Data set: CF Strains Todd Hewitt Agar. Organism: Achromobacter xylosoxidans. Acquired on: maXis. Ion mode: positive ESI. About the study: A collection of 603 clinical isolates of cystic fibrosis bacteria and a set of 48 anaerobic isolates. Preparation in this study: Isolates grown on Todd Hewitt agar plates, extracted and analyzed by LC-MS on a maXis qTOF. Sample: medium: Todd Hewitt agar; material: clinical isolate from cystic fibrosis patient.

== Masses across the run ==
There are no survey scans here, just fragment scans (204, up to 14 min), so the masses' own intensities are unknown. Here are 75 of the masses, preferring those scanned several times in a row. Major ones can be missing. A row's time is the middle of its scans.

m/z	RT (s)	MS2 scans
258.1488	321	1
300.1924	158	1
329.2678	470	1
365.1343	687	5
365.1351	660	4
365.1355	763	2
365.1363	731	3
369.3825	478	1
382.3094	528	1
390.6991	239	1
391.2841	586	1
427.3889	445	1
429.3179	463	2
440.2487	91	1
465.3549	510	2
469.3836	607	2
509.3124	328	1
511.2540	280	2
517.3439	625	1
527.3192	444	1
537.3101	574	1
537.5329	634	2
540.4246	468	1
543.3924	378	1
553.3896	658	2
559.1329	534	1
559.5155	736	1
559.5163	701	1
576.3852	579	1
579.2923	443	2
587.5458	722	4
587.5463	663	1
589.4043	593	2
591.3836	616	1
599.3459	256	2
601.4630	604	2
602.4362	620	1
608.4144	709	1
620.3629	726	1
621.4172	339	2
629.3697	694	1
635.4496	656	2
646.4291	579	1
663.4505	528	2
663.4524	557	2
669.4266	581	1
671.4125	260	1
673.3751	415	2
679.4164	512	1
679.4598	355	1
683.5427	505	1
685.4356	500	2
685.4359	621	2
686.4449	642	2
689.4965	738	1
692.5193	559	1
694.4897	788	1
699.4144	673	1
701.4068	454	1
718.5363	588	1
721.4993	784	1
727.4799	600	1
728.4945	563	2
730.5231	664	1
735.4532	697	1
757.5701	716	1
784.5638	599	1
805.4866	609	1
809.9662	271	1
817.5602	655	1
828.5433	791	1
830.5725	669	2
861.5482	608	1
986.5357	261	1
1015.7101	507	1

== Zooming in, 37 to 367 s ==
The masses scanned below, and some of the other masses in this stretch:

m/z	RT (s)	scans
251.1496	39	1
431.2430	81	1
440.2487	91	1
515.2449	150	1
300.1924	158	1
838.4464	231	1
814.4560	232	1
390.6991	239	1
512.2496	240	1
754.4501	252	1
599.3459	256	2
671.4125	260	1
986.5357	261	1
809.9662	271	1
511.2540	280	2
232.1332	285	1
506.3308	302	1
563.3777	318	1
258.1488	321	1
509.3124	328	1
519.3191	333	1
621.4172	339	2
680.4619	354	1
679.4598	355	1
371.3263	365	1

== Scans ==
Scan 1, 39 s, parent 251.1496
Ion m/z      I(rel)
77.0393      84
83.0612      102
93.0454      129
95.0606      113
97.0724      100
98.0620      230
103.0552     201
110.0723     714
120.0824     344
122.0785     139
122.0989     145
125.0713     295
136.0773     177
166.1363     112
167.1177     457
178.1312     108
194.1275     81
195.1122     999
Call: Likely formula C12H18N4O2 ([M+H]+, ion C12H19N4O2+).
Chance of each structure: Cyclo(histidyl-leucyl), CC(C)CC1NC(=O)C(Cc2cnc[nH]2)NC1=O as [M+H]+ (48%) | Histidinyl-Leucine, CC(C)CC(NC(=O)C(N)Cc1c[nH]cn1)C(=O)O as [M+H-H2O]+ (3%) | something else (49%)
Peaks: 77.0393 C6H5+ | 83.0612 C4H7N2+ | 93.0454 C5H5N2+ | 95.0606 C5H7N2+ | 103.0552 C8H7+ | 125.0713 C6H9N2O+ | 167.1177 C9H15N2O+ loss of C3H4N2O | 194.1275 C10H16N3O+ loss of C2H3NO | 195.1122 C10H15N2O2+ loss of C2H4N2

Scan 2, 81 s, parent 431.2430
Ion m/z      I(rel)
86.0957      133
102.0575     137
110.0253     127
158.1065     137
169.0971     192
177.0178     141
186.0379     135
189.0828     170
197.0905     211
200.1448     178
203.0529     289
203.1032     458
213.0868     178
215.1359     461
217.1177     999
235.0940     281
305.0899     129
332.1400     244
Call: By mass alone: 86.0957 C5H12N+. Formula: undetermined. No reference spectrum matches.

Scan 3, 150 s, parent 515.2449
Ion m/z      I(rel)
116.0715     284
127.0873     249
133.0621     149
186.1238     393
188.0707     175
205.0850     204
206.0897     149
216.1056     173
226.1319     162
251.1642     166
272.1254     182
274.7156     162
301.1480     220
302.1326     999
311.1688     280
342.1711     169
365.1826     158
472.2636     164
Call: Likely formula C21H34N6O9 ([M+H]+, ion C21H35N6O9+). This scan alone may not settle the call.
Chance of each structure for C21H34N6O9 [M+H]+: CC(C)C(NC(=O)C(N)CC(N)=O)C(=O)N1CCCC1C(=O)NCC(=O)NC(CCC(=O)O)C(=O)O (in silico) (15%) | something else (85%)
Peaks: 116.0715 C5H10NO2+ | 127.0873 C6H11N2O+ | 186.1238 C8H16N3O2+ | 188.0707 C11H10NO2+ | 205.0850 C12H13O3+ | 226.1319 C14H16N3+ | 251.1642 C15H23O3+ | 302.1326 C12H20N3O6+ | 365.1826 C17H25N4O5+

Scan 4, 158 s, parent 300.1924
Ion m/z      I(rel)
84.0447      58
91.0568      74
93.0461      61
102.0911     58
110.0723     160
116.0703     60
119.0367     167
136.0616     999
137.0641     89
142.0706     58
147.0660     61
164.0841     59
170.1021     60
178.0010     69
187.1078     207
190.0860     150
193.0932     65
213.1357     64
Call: By mass alone: 116.0703 C5H10NO2+, 84.0447 C4H6NO+. Ranked ion formulas (unconfirmed): C14H26N3O4+ 0.09. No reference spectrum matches.

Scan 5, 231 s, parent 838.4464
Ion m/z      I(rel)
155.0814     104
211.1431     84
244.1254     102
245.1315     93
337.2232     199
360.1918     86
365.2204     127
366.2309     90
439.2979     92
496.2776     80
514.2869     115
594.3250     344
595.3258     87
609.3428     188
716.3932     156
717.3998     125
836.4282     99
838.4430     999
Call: Likely formula C41H59N9O10 ([M+H]+, ion C41H60N9O10+). This scan alone may not settle the call.
Chance of each structure for C41H59N9O10 [M+H]+: CCC(C)C(NC(=O)C1CCCN1C(=O)CNC(=O)C1CCCN1C(=O)C(Cc1ccccc1)NC(=O)C1CCCN1)C(=O)N1CCCC1C(=O)NC(CC(N)=O)C(=O)O (37%) | CC(C)CC(NC(=O)C1CCCN1C(=O)CNC(=O)C1CCCN1C(=O)C(Cc1ccccc1)NC(=O)C1CCCN1)C(=O)N1CCCC1C(=O)NC(CC(N)=O)C(=O)O (in silico) (3%) | something else (60%)
Peaks: 155.0814 C7H11N2O2+ | 211.1431 C11H19N2O2+ | 366.2309 C14H32N5O6+ | 838.4430 C41H60N9O10+ precursor

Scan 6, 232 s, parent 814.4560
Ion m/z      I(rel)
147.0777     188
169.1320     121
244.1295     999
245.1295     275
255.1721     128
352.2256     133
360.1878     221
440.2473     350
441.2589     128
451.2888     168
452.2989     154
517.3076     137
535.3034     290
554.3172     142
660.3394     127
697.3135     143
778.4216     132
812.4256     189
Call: Likely formula C37H63N7O13 ([M+H]+, ion C37H64N7O13+). This scan alone may not settle the call.
Peaks: 169.1320 C9H17N2O+ | 245.1295 C14H17N2O2+

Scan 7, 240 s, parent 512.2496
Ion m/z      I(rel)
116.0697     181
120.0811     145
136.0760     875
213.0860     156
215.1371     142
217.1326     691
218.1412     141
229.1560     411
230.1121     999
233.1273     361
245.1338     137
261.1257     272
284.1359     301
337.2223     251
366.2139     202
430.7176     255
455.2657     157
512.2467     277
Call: By mass alone: 136.0760 C8H10NO+, 120.0811 C8H10N+, 116.0697 C5H10NO2+. Formula: undetermined. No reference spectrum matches.

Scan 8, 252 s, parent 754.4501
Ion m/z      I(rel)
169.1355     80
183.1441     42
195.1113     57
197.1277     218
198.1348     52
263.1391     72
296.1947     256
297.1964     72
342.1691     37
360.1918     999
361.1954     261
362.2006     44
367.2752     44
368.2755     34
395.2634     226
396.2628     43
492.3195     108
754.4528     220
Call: Likely formula C39H59N7O8 ([M+H]+, ion C39H60N7O8+). Likely class: Polypeptides.
Chance of each structure for C39H59N7O8 [M+H]+: CC(C)C(N)C(=O)N1CCCC1C(=O)NC(C(=O)NC(C(=O)N1CCCC1C(=O)N1CCCC1C(=O)NC(Cc1ccccc1)C(=O)O)C(C)C)C(C)C (in silico) (19%) | CC(C)C(NC(=O)C1CCCN1)C(=O)NC(C(=O)NC(C(=O)N1CCCC1C(=O)N1CCCC1C(=O)NC(Cc1ccccc1)C(=O)O)C(C)C)C(C)C (in silico) (3%) | something else (78%)
Peaks: 195.1113 C10H15N2O2+ | 197.1277 C10H17N2O2+ | 198.1348 C8H16N5O+ | 263.1391 C14H19N2O3+ | 296.1947 C15H26N3O3+ | 367.2752 C24H35N2O+ | 396.2628 C24H34N3O2+ | 754.4528 C39H60N7O8+ precursor

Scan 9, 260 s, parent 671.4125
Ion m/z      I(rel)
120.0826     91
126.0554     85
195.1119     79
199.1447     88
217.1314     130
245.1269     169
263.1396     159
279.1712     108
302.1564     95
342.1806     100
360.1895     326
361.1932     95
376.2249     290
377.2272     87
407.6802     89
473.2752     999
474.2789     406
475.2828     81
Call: Tentatively CC(C)CC(NC(=O)C(Cc1ccccc1)NC(=O)C1CCCN1C(=O)C1CCCN1C(=O)C(NC(=O)C(N)C(C)C)C(C)C)C(=O)O or a related isomer (C35H54N6O7, [M+H]+). Likely class: Polypeptides.
Peaks: 126.0554 C6H8NO2+ | 195.1119 C10H15N2O2+ | 199.1447 C10H19N2O2+ | 245.1269 C14H17N2O2+ | 263.1396 C14H19N2O3+ | 342.1806 C19H24N3O3+ | 473.2752 C25H37N4O5+

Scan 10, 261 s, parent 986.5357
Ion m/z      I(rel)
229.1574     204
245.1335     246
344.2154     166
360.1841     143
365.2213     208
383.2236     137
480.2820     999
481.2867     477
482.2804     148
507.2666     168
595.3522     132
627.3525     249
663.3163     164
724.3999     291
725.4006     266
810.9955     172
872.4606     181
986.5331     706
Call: Tentative composition C51H72N9O11+.
Chance of each structure for C51H71N9O11 [M+H]+: CCC(C)C(NC(=O)C1CCCN1C(=O)CNC(=O)C1CCCN1C(=O)C(Cc1ccccc1)NC(=O)C1CCCN1C(=O)C(Cc1ccc(O)cc1)NC(=O)C(N)C(C)C)C(=O)N1CCCC1C(=O)O (12%) | something else (88%)
Peaks: 229.1574 C16H21O+ | 986.5331 C51H72N9O11+ precursor

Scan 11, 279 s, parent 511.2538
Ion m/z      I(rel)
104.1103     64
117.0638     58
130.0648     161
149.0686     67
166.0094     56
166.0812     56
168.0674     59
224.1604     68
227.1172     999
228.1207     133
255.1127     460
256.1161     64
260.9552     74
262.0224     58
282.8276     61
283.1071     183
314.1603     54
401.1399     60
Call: Likely formula C27H34N4O6 ([M+H]+, ion C27H35N4O6+). This scan alone may not settle the call.
Peaks: 130.0648 C9H8N+ | 166.0812 C4H12N3O4+ | 224.1604 C8H22N3O4+ | 227.1172 C14H15N2O+ | 255.1127 C15H15N2O2+ | 283.1071 C16H15N2O3+ | 314.1603 C15H24NO6+

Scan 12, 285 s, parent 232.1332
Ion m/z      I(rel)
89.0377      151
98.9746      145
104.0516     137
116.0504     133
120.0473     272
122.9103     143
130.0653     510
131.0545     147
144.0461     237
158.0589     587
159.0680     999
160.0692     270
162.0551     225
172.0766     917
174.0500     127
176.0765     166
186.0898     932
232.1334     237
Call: Likely formula C14H17NO2 ([M+H]+, ion C14H18NO2+).
Peaks: 89.0377 C7H5+ | 116.0504 C8H6N+ | 130.0653 C9H8N+ | 158.0589 C10H8NO+ loss of C4H10O | 162.0551 C9H8NO2+ loss of C5H10 | 172.0766 C11H10NO+ loss of C3H8O | 186.0898 C12H12NO+ loss of C2H6O | 232.1334 C14H18NO2+ precursor

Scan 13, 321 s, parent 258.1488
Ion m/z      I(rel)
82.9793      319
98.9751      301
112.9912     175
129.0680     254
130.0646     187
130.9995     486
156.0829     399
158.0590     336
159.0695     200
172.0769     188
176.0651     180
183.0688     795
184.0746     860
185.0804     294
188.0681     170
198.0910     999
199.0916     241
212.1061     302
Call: Mass differences fit C2H6O to 212.1061. Ranked ion formulas (unconfirmed): C16H20NO2+ 0.74. The first would be C16H19NO2 as [M+H]+. Under C16H20NO2+: fragments: 212.1061 C14H14NO+, 198.0910 C13H12NO+, 184.0746 C12H10NO+, 158.0590 C10H8NO+, 130.0646 C9H8N+. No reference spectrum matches.

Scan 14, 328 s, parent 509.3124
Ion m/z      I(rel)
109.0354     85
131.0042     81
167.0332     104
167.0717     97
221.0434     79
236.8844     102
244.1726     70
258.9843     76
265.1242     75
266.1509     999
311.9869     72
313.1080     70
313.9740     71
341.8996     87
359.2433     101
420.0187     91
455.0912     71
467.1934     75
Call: Tentative composition C32H42N2NaO2+. This scan alone may not settle the call.
Peaks: 359.2433 C23H32N2Na+

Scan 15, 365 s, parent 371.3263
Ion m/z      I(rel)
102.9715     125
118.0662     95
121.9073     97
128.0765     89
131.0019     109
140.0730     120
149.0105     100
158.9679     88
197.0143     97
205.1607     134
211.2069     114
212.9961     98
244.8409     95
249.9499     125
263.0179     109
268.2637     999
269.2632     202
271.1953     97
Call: Tentative composition C21H43N2O3+.

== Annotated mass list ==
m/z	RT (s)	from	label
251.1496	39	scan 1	probably C12H18N4O2 [M+H]+
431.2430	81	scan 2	unlabelled
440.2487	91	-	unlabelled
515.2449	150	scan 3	probably C21H34N6O9 [M+H]+
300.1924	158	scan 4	unlabelled
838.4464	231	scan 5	probably C41H59N9O10 [M+H]+
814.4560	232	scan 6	probably C37H63N7O13 [M+H]+
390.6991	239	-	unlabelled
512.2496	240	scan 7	unlabelled
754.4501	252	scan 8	probably C39H59N7O8 [M+H]+
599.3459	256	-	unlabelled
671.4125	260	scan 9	tentatively CC(C)CC(NC(=O)C(Cc1ccccc1)NC(=O)C1CCCN1C(=O)C1CCCN1C(=O)C(NC(=O)C(N)C(C)C)C(C)C)C(=O)O or an isomer, C35H54N6O7 [M+H]+
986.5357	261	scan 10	tentatively C51H72N9O11+
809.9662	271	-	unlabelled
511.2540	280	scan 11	probably C27H34N4O6 [M+H]+
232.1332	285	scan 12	probably C14H17NO2 [M+H]+
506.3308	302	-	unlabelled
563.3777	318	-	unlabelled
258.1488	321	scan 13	unlabelled
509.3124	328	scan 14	tentatively C32H42N2NaO2+
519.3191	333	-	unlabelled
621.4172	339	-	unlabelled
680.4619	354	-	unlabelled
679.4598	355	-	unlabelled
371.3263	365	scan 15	tentatively C21H43N2O3+